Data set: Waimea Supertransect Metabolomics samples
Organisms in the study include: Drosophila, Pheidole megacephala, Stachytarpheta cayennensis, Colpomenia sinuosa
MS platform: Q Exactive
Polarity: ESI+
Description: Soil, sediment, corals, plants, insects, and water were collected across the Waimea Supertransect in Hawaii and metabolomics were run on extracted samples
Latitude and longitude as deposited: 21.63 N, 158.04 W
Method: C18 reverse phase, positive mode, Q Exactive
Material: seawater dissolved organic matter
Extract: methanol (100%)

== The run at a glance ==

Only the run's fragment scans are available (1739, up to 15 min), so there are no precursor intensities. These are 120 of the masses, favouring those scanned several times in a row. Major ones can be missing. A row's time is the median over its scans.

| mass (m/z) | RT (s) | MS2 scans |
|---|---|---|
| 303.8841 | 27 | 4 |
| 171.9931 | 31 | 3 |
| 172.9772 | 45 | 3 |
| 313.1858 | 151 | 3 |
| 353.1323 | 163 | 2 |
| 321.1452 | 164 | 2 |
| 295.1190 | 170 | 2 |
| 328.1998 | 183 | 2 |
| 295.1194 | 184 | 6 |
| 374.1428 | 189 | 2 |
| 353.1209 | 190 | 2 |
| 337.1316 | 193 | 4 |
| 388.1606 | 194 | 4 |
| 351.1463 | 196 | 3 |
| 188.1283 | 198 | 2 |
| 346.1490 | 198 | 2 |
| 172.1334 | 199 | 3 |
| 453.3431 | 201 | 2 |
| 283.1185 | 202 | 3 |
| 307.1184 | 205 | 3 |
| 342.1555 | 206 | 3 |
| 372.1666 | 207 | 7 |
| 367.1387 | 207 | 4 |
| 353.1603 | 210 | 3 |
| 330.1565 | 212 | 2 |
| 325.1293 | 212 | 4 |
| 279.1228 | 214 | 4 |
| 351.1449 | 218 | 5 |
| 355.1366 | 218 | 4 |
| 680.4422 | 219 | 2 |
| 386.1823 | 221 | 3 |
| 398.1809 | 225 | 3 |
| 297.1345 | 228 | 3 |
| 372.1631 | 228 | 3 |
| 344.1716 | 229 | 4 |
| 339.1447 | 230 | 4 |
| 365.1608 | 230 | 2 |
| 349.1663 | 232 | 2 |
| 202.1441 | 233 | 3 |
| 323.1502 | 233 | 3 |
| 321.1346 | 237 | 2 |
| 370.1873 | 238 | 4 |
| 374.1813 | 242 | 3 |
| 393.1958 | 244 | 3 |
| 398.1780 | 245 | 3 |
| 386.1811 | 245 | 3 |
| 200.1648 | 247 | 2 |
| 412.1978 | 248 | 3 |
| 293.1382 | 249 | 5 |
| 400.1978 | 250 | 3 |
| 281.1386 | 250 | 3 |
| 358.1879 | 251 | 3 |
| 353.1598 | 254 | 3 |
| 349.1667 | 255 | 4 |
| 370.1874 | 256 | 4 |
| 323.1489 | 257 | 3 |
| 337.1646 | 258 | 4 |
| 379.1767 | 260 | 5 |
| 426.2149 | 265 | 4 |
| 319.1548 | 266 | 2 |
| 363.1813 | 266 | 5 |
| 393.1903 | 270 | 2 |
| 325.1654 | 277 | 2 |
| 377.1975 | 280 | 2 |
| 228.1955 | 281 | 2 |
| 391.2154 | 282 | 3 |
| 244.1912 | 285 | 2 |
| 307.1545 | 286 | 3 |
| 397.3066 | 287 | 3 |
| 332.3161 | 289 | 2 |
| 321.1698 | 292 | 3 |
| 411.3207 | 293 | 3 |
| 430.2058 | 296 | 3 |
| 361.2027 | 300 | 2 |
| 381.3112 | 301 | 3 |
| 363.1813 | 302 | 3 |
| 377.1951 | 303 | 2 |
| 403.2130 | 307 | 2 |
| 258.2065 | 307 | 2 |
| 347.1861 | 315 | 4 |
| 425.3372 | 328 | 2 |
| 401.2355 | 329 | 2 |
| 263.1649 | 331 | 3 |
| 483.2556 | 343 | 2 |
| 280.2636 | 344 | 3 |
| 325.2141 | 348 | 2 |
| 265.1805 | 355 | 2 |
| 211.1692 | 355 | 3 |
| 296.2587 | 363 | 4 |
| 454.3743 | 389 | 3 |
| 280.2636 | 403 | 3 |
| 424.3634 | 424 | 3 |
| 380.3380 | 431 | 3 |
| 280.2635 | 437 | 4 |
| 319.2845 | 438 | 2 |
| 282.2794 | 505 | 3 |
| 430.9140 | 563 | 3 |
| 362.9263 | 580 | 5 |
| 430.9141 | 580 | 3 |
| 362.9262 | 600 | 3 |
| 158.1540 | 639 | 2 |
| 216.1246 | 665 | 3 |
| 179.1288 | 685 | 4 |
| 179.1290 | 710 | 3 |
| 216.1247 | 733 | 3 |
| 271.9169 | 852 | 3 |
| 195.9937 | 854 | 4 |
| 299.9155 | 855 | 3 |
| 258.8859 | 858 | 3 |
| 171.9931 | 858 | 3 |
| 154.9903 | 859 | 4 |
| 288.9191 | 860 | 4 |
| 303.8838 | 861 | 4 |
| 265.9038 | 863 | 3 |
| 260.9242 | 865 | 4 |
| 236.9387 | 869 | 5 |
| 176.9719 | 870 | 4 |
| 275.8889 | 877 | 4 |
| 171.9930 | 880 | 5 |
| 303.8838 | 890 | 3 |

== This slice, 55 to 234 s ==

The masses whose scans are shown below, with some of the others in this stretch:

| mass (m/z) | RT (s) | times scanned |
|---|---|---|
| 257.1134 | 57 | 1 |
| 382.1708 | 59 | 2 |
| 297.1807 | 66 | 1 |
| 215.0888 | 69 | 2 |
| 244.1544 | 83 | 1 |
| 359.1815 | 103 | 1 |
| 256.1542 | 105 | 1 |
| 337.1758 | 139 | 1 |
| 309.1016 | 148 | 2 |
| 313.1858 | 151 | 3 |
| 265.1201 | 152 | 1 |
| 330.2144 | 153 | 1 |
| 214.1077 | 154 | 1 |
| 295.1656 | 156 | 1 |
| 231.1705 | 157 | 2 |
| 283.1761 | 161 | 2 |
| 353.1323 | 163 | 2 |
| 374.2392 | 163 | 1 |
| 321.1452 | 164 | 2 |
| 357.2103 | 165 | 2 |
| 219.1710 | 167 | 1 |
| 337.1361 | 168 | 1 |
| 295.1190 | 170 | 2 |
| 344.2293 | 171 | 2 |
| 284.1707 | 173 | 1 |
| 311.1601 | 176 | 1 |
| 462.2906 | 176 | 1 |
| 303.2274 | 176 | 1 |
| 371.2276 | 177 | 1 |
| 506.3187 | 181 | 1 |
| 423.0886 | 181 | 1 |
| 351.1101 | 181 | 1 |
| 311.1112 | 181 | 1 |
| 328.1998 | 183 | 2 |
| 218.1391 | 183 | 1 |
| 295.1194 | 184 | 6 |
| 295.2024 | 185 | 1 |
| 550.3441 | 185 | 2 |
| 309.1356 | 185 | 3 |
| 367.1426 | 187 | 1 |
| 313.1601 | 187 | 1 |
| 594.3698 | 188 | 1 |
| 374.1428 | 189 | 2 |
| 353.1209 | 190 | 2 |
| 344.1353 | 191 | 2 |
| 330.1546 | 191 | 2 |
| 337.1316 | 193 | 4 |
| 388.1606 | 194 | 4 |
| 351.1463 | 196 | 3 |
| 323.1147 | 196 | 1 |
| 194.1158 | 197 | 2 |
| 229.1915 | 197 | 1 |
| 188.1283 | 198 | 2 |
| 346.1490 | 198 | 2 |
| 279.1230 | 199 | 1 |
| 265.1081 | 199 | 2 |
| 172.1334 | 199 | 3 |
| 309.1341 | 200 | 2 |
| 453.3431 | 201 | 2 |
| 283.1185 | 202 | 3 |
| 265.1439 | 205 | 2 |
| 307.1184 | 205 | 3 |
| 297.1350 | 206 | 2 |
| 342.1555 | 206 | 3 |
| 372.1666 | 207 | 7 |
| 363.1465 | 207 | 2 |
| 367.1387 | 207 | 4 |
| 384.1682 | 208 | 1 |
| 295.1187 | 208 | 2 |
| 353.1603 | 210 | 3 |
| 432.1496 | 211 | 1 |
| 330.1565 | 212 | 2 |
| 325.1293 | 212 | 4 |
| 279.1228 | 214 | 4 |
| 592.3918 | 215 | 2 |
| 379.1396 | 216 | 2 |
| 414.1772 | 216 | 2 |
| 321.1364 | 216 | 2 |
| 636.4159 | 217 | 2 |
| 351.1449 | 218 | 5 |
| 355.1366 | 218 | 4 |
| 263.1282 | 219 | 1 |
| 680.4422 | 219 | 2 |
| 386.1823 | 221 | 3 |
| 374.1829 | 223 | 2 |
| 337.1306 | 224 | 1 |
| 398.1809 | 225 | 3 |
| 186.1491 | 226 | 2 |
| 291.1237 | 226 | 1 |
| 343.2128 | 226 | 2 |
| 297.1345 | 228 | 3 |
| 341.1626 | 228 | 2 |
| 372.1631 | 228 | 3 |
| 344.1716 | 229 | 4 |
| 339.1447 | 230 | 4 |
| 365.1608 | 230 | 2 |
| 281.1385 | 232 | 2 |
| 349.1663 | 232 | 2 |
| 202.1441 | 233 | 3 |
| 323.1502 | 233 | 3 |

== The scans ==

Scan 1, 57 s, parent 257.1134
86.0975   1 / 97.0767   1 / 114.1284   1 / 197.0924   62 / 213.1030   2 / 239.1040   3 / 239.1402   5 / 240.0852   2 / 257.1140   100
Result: Ion formula probably C11H17N2O5+. Estimated probability 0.67.
Fragment ions: 257.1140 C11H17N2O5+ precursor; 239.1040 C11H15N2O4+ (H2O lost); 197.0924 C9H13N2O3+ (C2H4O2 lost)

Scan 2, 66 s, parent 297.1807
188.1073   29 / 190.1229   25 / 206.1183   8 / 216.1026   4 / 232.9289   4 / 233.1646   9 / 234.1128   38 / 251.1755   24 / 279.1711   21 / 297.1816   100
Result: The ion is C15H25N2O4+. Estimated probability 0.99.
Fragment ions: 297.1816 C15H25N2O4+ precursor; 279.1711 C15H23N2O3+ (H2O lost); 251.1755 C14H23N2O2+ (CH2O2 lost); 234.1128 C13H16NO3+; 233.1646 C14H21N2O+ (CH2O2 + H2O lost); 216.1026 C13H14NO2+; 206.1183 C12H16NO2+ (C3H9NO2 lost); 190.1229 C12H16NO+ (C3H9NO3 lost); 188.1073 C12H14NO+

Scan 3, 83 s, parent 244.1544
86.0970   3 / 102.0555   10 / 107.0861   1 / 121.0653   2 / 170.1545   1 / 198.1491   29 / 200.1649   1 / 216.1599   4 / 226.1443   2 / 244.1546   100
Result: The ion is C12H22NO4+. Estimated probability 1.00. Likely class: Carboxylic acids and derivatives.
Fragment ions: 244.1546 C12H22NO4+ precursor; 226.1443 C12H20NO3+ (H2O lost); 216.1599 C11H22NO3+ (CO lost); 200.1649 C11H22NO2+ (CO2 lost); 198.1491 C11H20NO2+ (CH2O2 lost); 170.1545 C10H20NO+ (C2H2O3 lost); 121.0653 C8H9O+; 107.0861 C8H11+ (C4H11NO4 lost); 102.0555 C4H8NO2+ (C8H14O2 lost); 86.0970 C5H12N+ (C7H10O4 lost)

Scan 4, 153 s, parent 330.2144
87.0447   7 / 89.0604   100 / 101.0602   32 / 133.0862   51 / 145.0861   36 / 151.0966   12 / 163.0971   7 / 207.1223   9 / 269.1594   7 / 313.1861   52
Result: C13H32NO8+; most likely C13H28O8 as [M+NH4]+. No structure assigned. Estimated probability 0.98. Likely class: Glycerolipids.
Candidates for C13H28O8 [M+NH4]+, with the chance of each: 0.07 OCCOCCOCCOCC(O)COCCOCCO (in silico); 0.04 OCCOCCOCCOCCOCC(O)COCCO (in silico); 0.03 pentaerythritol ethoxylate (3/4 EO/OH), OCCOCC(COCCO)(COCCO)COCCO; 0.86 something else
Fragment ions: 313.1861 C13H29O8+ (NH3 lost); 269.1594 C11H25O7+ (C2H7NO lost); 163.0971 C7H15O4+; 151.0966 C6H15O4+ (C7H17NO4 lost); 145.0861 C7H13O3+; 133.0862 C6H13O3+; 101.0602 C5H9O2+; 89.0604 C4H9O2+; 87.0447 C4H7O2+

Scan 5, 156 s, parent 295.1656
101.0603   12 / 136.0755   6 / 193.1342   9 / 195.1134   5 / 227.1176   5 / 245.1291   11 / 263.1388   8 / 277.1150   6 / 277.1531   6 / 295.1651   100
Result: Ion formula probably C15H23N2O4+. Estimated probability 0.58.
Fragment ions: 295.1651 C15H23N2O4+ precursor; 263.1388 C14H19N2O3+ (CH4O lost); 245.1291 C14H17N2O2+; 227.1176 C14H15N2O+; 195.1134 C10H15N2O2+ (C5H8O2 lost); 193.1342 C11H17N2O+ (C4H6O3 lost); 136.0755 C8H10NO+ (C7H13NO3 lost); 101.0603 C5H9O2+ (C10H14N2O2 lost)

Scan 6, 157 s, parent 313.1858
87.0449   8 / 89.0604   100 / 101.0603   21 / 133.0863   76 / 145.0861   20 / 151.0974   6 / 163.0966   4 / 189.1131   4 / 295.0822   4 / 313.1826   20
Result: Comes out with scan 4, and together they fit one molecule, C13H28O8, as [M+NH4]+ there and [M+H]+ here. So this ion is probably C13H29O8+.
Candidates for C13H28O8 [M+H]+, with the chance of each: 0.08 OCCOCCOCCOCC(O)COCCOCCO (in silico); 0.06 OCCOCCOCCOCC(CO)OCCOCCO; 0.03 pentaerythritol ethoxylate (3/4 EO/OH), OCCOCC(COCCO)(COCCO)COCCO; 0.83 something else
Fragment ions: 151.0974 C6H15O4+ (C7H14O4 lost); 145.0861 C7H13O3+; 133.0863 C6H13O3+ (C7H16O5 lost); 101.0603 C5H9O2+; 89.0604 C4H9O2+; 87.0449 C4H7O2+

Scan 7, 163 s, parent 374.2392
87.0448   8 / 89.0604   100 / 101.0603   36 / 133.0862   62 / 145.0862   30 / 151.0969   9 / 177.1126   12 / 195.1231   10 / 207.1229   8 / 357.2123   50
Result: C15H36NO9+; most likely C15H32O9 as [M+NH4]+. No structure assigned. Estimated probability 0.98. Likely class: Glycerolipids.
Candidates for C15H32O9 [M+NH4]+, with the chance of each: 0.10 1,3-bis[2-[2-(2-hydroxyethoxy)ethoxy]ethoxy]propan-2-ol, OCCOCCOCCOCC(O)COCCOCCOCCO; 0.05 OCCOCCOCCOCCOCC(O)COCCOCCO (in silico); 0.85 something else
Fragment ions: 357.2123 C15H33O9+ (NH3 lost); 195.1231 C8H19O5+ (C7H17NO4 lost); 177.1126 C8H17O4+; 151.0969 C6H15O4+; 145.0862 C7H13O3+; 133.0862 C6H13O3+; 101.0603 C5H9O2+; 89.0604 C4H9O2+; 87.0448 C4H7O2+

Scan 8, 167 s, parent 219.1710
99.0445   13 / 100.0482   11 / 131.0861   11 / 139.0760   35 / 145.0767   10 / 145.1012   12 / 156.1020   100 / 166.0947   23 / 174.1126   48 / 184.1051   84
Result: C10H23N2O3+; most likely C10H19NO3 as [M+NH4]+. No structure assigned.

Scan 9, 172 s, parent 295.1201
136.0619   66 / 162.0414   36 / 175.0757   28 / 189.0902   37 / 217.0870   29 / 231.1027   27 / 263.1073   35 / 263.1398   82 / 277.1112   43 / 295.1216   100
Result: C15H19O6+; most likely C15H18O6 as [M+H]+. No structure assigned. A better scan would help confirm this. Estimated probability 0.72.
Fragment ions: 295.1216 C15H19O6+ precursor; 231.1027 C14H15O3+ (CH2O2 + H2O lost); 217.0870 C13H13O3+ (C2H6O3 lost); 175.0757 C11H11O2+ (C4H8O4 lost)

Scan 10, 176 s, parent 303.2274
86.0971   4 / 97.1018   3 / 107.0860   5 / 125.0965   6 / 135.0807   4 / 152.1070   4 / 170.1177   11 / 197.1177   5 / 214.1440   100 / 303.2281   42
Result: Candidate ion formulas, none certain: C15H31N2O4+ 0.36.

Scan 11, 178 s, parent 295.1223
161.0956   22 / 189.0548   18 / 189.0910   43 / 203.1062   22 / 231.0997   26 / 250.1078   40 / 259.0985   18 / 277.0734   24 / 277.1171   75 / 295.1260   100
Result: No confident match or formula.

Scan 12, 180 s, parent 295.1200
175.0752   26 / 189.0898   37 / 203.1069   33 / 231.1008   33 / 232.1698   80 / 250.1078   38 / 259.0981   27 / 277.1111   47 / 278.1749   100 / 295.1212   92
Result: Reads as metal adduct ion. Estimated probability 0.61.

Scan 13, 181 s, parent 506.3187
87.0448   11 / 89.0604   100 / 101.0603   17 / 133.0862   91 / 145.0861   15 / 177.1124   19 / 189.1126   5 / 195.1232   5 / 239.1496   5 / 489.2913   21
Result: C21H48NO12+; most likely C21H44O12 as [M+NH4]+. No structure assigned. Estimated probability 0.99.
Candidates for C21H44O12 [M+NH4]+, with the chance of each: 0.06 OCCOCCOCCOCCOCCOCC(O)COCCOCCOCCOCCO (in silico); 0.06 OCCOCCOCCOCCOCCOCCOCC(O)COCCOCCOCCO (in silico); 0.88 something else
Fragment ions: 489.2913 C21H45O12+ (NH3 lost); 239.1496 C10H23O6+; 195.1232 C8H19O5+; 189.1126 C9H17O4+; 177.1124 C8H17O4+; 145.0861 C7H13O3+; 133.0862 C6H13O3+; 101.0603 C5H9O2+; 89.0604 C4H9O2+; 87.0448 C4H7O2+

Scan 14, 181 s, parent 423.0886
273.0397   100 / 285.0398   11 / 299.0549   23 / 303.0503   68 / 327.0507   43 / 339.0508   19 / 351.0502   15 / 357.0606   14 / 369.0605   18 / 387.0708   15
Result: Candidate ion formulas, none certain: C12H24O14P+ 0.57; C23H19O6S+ 0.24; C17H20NaO11+ 0.17. Top candidate: [M+H]+ of C12H23O14P. Assuming C12H24O14P+: fragments: 387.0708 C12H20O12P+, 369.0605 C12H18O11P+, 357.0606 C11H18O11P+, 351.0502 C12H16O10P+, 339.0508 C11H16O10P+, 327.0507 C10H16O10P+, 303.0503 C8H16O10P+, 299.0549 C9H16O9P+, 285.0398 C8H14O9P+, 273.0397 C7H14O9P+. Losses from the precursor: 2 H2O to 387.0708.

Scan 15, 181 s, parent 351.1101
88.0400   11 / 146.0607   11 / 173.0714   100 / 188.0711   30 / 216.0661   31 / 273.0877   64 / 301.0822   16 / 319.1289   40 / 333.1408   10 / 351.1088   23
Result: Probably not a sample metabolite as such: calcium adduct ion, CaC14H21N3O5+. Estimated probability 0.55.

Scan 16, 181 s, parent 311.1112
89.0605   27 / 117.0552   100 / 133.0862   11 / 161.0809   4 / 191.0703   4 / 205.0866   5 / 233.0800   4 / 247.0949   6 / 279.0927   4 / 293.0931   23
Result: Ion formula probably C15H19O7+. A better scan would help confirm this. Estimated probability 0.61.
Fragment ions: 205.0866 C12H13O3+ (C3H6O4 lost); 191.0703 C11H11O3+ (C4H8O4 lost); 161.0809 C7H13O4+ (C8H6O3 lost); 133.0862 C6H13O3+ (C9H6O4 lost); 117.0552 C5H9O3+ (C10H10O4 lost); 89.0605 C4H9O2+

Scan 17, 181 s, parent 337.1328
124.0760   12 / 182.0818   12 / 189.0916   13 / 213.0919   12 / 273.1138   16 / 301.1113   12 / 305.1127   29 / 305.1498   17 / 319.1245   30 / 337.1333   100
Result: Losses from the precursor: H2O to 319.1245, 2 H2O to 301.1113.

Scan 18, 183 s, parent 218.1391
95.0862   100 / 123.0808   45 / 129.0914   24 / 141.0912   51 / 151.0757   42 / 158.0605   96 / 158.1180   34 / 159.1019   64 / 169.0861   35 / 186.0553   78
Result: Ion formula probably C10H20NO4+. Estimated probability 0.81.
Fragment ions: 169.0861 C9H13O3+; 159.1019 C8H15O3+ (C2H5NO lost); 158.1180 C8H16NO2+ (C2H4O2 lost); 151.0757 C9H11O2+; 141.0912 C8H13O2+ (C2H7NO2 lost); 129.0914 C7H13O2+ (C3H7NO2 lost); 123.0808 C8H11O+; 95.0862 C7H11+ (C3H9NO4 lost)

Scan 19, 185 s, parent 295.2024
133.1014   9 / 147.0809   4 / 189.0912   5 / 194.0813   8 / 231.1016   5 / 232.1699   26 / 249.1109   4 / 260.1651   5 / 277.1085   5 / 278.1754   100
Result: The ion is C16H27N2O3+. Estimated probability 0.98.
Fragment ions: 278.1754 C16H24NO3+ (NH3 lost); 260.1651 C16H22NO2+ (H2O + NH3 lost); 232.1699 C15H22NO+ (CH5NO2 lost); 194.0813 C10H12NO3+ (C6H15N lost); 133.1014 C10H13+ (C6H14N2O3 lost)

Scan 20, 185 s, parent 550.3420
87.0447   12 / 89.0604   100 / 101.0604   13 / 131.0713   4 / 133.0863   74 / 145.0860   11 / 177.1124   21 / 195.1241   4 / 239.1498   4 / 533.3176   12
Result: [M+NH4]+ of C23H48O13; a weak lead is OCCOCCOCCOCC(COCCOCCO)(COCCOCCO)COCCOCCO or something close to it. Estimated probability 0.51.
Fragment ions: 533.3176 C23H49O13+ (NH3 lost); 239.1498 C10H23O6+; 195.1241 C8H19O5+; 177.1124 C8H17O4+; 145.0860 C7H13O3+; 133.0863 C6H13O3+; 101.0604 C5H9O2+; 89.0604 C4H9O2+; 87.0447 C4H7O2+

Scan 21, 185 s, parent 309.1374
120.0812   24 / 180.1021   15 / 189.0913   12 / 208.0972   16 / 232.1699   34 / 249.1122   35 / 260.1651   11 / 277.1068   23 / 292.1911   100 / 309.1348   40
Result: Small ions: 120.0812 C8H10N+. Often a marker: 120.0812 (phenylalanine immonium); isomers are possible.

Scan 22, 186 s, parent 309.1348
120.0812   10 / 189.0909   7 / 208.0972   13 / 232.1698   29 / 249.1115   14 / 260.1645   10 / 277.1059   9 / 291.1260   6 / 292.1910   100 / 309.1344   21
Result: Small ions: 120.0812 C8H10N+.

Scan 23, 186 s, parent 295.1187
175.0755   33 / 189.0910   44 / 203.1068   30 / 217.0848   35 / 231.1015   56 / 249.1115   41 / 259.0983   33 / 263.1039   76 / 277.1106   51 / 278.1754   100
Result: Losses from the precursor: H2O to 277.1106, 2 H2O to 259.0983.

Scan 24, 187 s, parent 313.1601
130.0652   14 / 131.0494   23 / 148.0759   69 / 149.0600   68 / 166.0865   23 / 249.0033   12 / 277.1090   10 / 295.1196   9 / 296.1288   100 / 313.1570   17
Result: Unknown.

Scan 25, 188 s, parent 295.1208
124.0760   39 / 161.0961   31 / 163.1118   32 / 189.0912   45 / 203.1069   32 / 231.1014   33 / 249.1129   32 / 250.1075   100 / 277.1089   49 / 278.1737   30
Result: No annotation.

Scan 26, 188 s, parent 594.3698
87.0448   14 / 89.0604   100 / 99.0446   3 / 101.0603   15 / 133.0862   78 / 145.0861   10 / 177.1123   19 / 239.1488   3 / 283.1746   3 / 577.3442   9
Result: C25H56NO14+; most likely C25H52O14 as [M+NH4]+. No structure assigned. Estimated probability 0.97. Likely class: Glycerolipids.
Candidates for C25H52O14 [M+NH4]+, with the chance of each: 0.07 OCCOCCOCCOCCOCCOCCOCC(O)COCCOCCOCCOCCOCCO (in silico); 0.05 OCCOCCOCCOCCOCCOCCOCCOCCOCCOCCOCCOCC(O)CO (in silico); 0.04 COC(O)COCCOCCOCCOCCOCCOCCOCCOCCOCCOCCOCCO; 0.03 OCCOCCOCCOCCOCCOCCOCCOCC(O)COCCOCCOCCOCCO (in silico); 0.81 something else
Fragment ions: 577.3442 C25H53O14+ (NH3 lost); 177.1123 C8H17O4+; 145.0861 C7H13O3+; 133.0862 C6H13O3+; 101.0603 C5H9O2+; 89.0604 C4H9O2+; 87.0448 C4H7O2+

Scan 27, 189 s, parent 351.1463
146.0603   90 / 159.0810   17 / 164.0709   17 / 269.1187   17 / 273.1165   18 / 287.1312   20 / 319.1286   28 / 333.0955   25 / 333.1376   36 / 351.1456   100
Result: C18H23O7+; most likely C18H22O7 as [M+H]+. No structure assigned. A better scan would help confirm this. Estimated probability 0.82.
Candidates for C18H22O7 [M+H]+, with the chance of each: 0.10 CC1C(=O)OC2CC34C5CC(C(C)(C)C)C3C(=O)OC4(C(=O)O5)C21O; 0.06 CCC1OC(=O)C=C2C3(C)C(O)CC(O)C4(C)C(=O)OC(C43)C3OC213 (in silico); 0.05 CC(C)C1OC(=O)C2=C1C(O)C1OC(=O)C3(C)C(O)C4OC4C2(C)C13; 0.05 CC(O)C1OC(=O)C=C2C3(C)C(O)CCC4(C)C(=O)OC(C43)C3OC213; 0.04 CCc1oc(=O)cc2c1CC1OC(=O)C3(C)C(O)C(O)C(O)C2(C)C13; 0.70 something else
Fragment ions: 351.1456 C18H23O7+ precursor; 269.1187 C17H17O3+; 159.0810 C11H11O+ (C7H12O6 lost)

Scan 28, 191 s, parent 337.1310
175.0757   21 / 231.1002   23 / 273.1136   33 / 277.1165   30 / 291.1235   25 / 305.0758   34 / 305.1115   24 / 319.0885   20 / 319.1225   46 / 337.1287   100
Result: Ion formula probably C17H21O7+. A better scan would help confirm this. Estimated probability 0.83.
Fragment ions: 337.1287 C17H21O7+ precursor; 291.1235 C16H19O5+ (CH2O2 lost); 273.1136 C16H17O4+ (CH2O2 + H2O lost); 175.0757 C11H11O2+ (C6H10O5 lost)

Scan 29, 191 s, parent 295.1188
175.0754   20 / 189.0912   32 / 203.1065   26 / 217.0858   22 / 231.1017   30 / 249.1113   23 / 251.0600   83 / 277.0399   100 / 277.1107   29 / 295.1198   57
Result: Probably not a sample metabolite as such: calcium adduct ion, CaC12H24O4Na+. Estimated probability 0.55.

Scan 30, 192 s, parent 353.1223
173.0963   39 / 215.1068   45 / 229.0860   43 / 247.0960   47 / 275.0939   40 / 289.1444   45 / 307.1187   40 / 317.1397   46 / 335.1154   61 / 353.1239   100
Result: C17H21O8+; most likely C17H20O8 as [M+H]+. No structure assigned. Estimated probability 0.83.
Fragment ions: 353.1239 C17H21O8+ precursor; 335.1154 C17H19O7+ (H2O lost); 307.1187 C16H19O6+ (CH2O2 lost); 275.0939 C15H15O5+ (C2H6O3 lost); 247.0960 C14H15O4+ (C3H6O4 lost); 229.0860 C14H13O3+ (C3H8O5 lost); 215.1068 C14H15O2+ (C3H6O6 lost); 173.0963 C12H13O+ (C5H8O7 lost)

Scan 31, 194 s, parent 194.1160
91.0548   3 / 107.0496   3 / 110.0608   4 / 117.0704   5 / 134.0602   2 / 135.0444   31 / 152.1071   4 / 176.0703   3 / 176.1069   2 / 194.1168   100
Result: Losses from the precursor: C2H2O to 152.1071.

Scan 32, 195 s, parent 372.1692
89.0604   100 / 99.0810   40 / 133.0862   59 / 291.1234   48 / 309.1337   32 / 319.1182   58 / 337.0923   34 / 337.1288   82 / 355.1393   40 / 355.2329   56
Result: Probably not a sample metabolite as such: calcium adduct ion, CaC16H30NO6+. A better scan would help confirm this. Estimated probability 0.69.

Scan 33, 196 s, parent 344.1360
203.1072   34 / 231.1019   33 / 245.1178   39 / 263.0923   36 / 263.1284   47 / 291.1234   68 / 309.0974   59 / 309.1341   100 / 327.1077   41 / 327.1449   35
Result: Reads as metal adduct ion. Estimated probability 0.56.

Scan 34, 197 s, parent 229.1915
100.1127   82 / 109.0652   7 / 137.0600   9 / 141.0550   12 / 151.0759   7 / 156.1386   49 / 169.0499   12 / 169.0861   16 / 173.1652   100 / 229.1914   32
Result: Tentatively N-[6-(propanoylamino)hexyl]propanamide, CCC(=O)NCCCCCCNC(=O)CC (C12H24N2O2, [M+H]+). Estimated probability 0.52. Likely class: Carboxylic acids and derivatives.
Candidates for C12H24N2O2 [M+H]+, with the chance of each: 0.52 N-[6-(propanoylamino)hexyl]propanamide, CCC(=O)NCCCCCCNC(=O)CC; 0.48 something else
Fragment ions: 229.1914 C12H25N2O2+ precursor; 173.1652 C9H21N2O+ (C3H4O lost); 156.1386 C9H18NO+ (C3H7NO lost); 109.0652 C7H9O+; 100.1127 C6H14N+ (C6H11NO2 lost)

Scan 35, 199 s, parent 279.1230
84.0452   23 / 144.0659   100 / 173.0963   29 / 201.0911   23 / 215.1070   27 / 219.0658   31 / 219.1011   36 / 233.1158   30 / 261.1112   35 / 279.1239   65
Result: C15H19O5+; most likely C15H18O5 as [M+H]+. No structure assigned. Estimated probability 0.71.
Fragment ions: 279.1239 C15H19O5+ precursor; 219.1011 C13H15O3+ (C2H4O2 lost); 219.0658 C12H11O4+ (C3H8O lost); 215.1070 C14H15O2+ (CH2O2 + H2O lost); 201.0911 C13H13O2+ (C2H6O3 lost); 173.0963 C12H13O+ (C3H6O4 lost)

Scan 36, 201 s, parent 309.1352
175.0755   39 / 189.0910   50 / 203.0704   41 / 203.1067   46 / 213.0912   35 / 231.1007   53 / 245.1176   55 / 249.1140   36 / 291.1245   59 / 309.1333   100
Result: Probably not a sample metabolite as such: calcium adduct ion, CaC13H26O4Na+. Estimated probability 0.61.

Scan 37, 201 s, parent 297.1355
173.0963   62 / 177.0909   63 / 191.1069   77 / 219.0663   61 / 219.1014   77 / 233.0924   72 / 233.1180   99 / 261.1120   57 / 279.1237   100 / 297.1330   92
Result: C15H21O6+; most likely C15H20O6 as [M+H]+. No structure assigned. Estimated probability 0.90.
Fragment ions: 297.1330 C15H21O6+ precursor; 279.1237 C15H19O5+ (H2O lost); 261.1120 C15H17O4+ (2 H2O lost); 233.1180 C14H17O3+ (CH2O2 + H2O lost); 219.1014 C13H15O3+ (C2H6O3 lost); 219.0663 C12H11O4+; 191.1069 C12H15O2+ (C3H6O4 lost); 177.0909 C11H13O2+ (C4H8O4 lost); 173.0963 C12H13O+ (C3H8O5 lost)

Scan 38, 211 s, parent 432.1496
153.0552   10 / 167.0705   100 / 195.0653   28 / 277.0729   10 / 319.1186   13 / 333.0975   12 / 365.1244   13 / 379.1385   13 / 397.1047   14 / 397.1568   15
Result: Probably not a sample metabolite as such: calcium adduct ion, CaC18H32O7S+. Estimated probability 0.56.

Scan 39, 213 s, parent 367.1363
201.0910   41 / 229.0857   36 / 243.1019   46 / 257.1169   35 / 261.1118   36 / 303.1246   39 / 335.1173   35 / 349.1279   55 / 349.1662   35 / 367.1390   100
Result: C18H23O8+; most likely C18H22O8 as [M+H]+. No structure assigned. Estimated probability 0.91.
Fragment ions: 367.1390 C18H23O8+ precursor; 349.1279 C18H21O7+ (H2O lost); 303.1246 C17H19O5+ (CH2O2 + H2O lost); 261.1118 C15H17O4+ (C3H6O4 lost); 257.1169 C16H17O3+ (C2H6O5 lost); 243.1019 C15H15O3+ (C3H8O5 lost); 229.0857 C14H13O3+ (C4H10O5 lost); 201.0910 C13H13O2+ (C5H10O6 lost)

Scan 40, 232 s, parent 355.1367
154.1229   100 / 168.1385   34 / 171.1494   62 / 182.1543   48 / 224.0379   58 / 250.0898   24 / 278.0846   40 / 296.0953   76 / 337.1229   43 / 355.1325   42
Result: Probably not a sample metabolite as such: calcium adduct ion, CaC15H27N2O3S+. Estimated probability 0.61.

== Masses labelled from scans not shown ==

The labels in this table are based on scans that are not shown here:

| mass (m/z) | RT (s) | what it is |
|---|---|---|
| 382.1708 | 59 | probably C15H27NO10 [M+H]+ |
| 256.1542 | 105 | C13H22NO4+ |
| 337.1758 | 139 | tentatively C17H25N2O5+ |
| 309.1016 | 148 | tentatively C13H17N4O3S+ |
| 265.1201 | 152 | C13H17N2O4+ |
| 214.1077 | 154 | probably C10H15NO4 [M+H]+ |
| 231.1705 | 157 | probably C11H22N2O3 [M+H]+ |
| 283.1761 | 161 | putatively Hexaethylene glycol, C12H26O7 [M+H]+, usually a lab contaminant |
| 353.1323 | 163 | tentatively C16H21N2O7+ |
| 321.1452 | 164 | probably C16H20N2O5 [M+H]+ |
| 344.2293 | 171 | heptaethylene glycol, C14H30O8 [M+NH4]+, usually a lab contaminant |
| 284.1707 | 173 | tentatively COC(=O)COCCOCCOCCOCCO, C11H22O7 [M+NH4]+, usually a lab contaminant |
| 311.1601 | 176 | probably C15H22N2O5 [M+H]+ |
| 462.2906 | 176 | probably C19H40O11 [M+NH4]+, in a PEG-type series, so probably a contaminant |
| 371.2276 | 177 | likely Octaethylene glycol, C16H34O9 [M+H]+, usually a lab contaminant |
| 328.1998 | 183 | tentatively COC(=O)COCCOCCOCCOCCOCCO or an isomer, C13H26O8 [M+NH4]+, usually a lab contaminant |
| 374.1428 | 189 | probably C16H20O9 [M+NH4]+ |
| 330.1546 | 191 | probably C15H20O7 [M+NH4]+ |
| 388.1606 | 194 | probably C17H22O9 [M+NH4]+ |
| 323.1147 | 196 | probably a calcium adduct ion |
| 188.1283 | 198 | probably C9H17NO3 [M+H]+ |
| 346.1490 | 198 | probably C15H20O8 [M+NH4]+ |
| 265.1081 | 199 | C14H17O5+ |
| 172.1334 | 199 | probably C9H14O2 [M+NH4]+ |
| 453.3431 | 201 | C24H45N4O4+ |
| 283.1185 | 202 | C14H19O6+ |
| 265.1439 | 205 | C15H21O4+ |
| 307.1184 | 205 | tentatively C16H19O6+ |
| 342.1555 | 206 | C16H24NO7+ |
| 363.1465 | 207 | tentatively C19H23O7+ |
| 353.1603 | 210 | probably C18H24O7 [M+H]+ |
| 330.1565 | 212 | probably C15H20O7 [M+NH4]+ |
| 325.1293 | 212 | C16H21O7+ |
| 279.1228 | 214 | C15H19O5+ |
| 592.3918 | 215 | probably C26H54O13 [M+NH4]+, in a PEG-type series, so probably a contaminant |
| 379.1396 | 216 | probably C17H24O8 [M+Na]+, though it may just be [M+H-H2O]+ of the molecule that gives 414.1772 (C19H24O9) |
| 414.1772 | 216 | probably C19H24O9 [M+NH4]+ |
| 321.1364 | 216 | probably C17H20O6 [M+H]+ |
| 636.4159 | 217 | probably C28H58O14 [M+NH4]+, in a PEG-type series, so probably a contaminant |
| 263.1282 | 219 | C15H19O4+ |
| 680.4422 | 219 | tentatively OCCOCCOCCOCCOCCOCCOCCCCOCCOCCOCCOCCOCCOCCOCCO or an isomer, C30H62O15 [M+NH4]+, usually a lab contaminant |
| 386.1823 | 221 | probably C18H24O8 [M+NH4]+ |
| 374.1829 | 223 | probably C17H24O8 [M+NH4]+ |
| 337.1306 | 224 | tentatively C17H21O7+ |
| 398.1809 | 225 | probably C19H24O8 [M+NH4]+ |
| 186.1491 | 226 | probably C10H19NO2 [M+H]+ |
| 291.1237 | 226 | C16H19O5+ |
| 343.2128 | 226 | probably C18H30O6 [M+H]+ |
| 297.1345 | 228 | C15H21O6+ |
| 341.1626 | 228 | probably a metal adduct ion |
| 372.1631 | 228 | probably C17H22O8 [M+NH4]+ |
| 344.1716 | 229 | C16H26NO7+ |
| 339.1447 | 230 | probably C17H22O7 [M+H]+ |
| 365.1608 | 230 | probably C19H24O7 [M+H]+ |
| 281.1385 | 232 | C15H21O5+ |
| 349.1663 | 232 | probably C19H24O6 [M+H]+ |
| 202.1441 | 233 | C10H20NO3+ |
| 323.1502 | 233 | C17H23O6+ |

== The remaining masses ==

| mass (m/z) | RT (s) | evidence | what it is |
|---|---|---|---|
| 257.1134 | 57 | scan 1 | tentatively C11H17N2O5+ |
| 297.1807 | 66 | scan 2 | C15H25N2O4+ |
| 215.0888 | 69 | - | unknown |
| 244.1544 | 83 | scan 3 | C12H22NO4+ |
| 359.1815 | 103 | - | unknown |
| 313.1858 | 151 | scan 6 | probably C13H28O8 [M+H]+ |
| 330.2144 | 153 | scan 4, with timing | probably [M+NH4]+ of the molecule that gives 313.1858 (C13H28O8) |
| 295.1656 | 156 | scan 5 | tentatively C15H23N2O4+ |
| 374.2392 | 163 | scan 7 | probably C15H32O9 [M+NH4]+, in a PEG-type series, so probably a contaminant |
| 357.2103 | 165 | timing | probably [M+H]+ of the molecule that gives 374.2392 (C15H32O9), in a PEG-type series, so probably a contaminant |
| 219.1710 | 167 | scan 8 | probably C10H19NO3 [M+NH4]+ |
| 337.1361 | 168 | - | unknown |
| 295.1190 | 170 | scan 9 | probably C15H18O6 [M+H]+ |
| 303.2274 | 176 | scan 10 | unknown |
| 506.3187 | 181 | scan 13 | probably C21H44O12 [M+NH4]+, in a PEG-type series, so probably a contaminant |
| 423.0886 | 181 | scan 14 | unknown |
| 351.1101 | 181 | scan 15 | probably a calcium adduct ion |
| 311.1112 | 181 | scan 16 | tentatively C15H19O7+ |
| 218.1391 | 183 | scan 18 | tentatively C10H20NO4+ |
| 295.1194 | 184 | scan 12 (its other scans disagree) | probably a metal adduct ion |
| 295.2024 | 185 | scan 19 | C16H27N2O3+ |
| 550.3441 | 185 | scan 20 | tentatively OCCOCCOCCOCC(COCCOCCO)(COCCOCCO)COCCOCCO or an isomer, C23H48O13 [M+NH4]+, usually a lab contaminant |
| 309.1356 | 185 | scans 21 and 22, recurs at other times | unknown (perhaps background, or a peak's tail) |
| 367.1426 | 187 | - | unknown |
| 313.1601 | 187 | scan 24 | unknown |
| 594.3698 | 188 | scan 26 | probably C25H52O14 [M+NH4]+, in a PEG-type series, so probably a contaminant |
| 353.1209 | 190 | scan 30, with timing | probably [M+H-H2O]+ of the molecule that gives 388.1606 (C17H22O9) |
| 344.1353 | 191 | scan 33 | probably a metal adduct ion |
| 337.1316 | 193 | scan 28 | tentatively C17H21O7+ |
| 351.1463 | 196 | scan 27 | probably C18H22O7 [M+H]+ |
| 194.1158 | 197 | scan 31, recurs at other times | unknown (perhaps background, or a peak's tail) |
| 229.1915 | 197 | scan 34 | tentatively N-[6-(propanoylamino)hexyl]propanamide, C12H24N2O2 [M+H]+ |
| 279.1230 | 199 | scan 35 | probably C15H18O5 [M+H]+ |
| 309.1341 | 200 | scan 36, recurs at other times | probably a calcium adduct ion (perhaps background, or a peak's tail) |
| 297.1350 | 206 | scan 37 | probably C15H20O6 [M+H]+ |
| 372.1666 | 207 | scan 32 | probably a calcium adduct ion |
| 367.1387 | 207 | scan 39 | probably C18H22O8 [M+H]+ |
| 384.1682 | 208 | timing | probably [M+NH4]+ of the molecule that gives 367.1387 (C18H22O8) |
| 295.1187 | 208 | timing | probably [M+H-H2O]+ of the molecule that gives 330.1565 (C15H20O7) |
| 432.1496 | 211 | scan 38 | probably a calcium adduct ion |
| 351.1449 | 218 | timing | probably [M+H-H2O]+ of the molecule that gives 386.1823 (C18H24O8) |
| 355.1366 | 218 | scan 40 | probably a calcium adduct ion |

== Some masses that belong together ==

- At 151 s, 2 masses probably come from one molecule, C13H28O8: 313.1858 [M+H]+ and 330.2144 [M+NH4]+.
- At 163 s, 2 masses probably come from one molecule, C15H32O9, in a PEG-type series, so probably a contaminant: 374.2392 [M+NH4]+ and 357.2103 [M+H]+.
- At 194 s, 2 masses probably come from one molecule, C17H22O9: 388.1606 [M+NH4]+ and 353.1209 [M+H-H2O]+.
- At 207 s, 2 masses probably come from one molecule, C18H22O8: 367.1387 [M+H]+ and 384.1682 [M+NH4]+.
- At 212 s, 2 masses probably come from one molecule, C15H20O7: 330.1565 [M+NH4]+ and 295.1187 [M+H-H2O]+.
- At 221 s, 2 masses probably come from one molecule, C18H24O8: 386.1823 [M+NH4]+ and 351.1449 [M+H-H2O]+.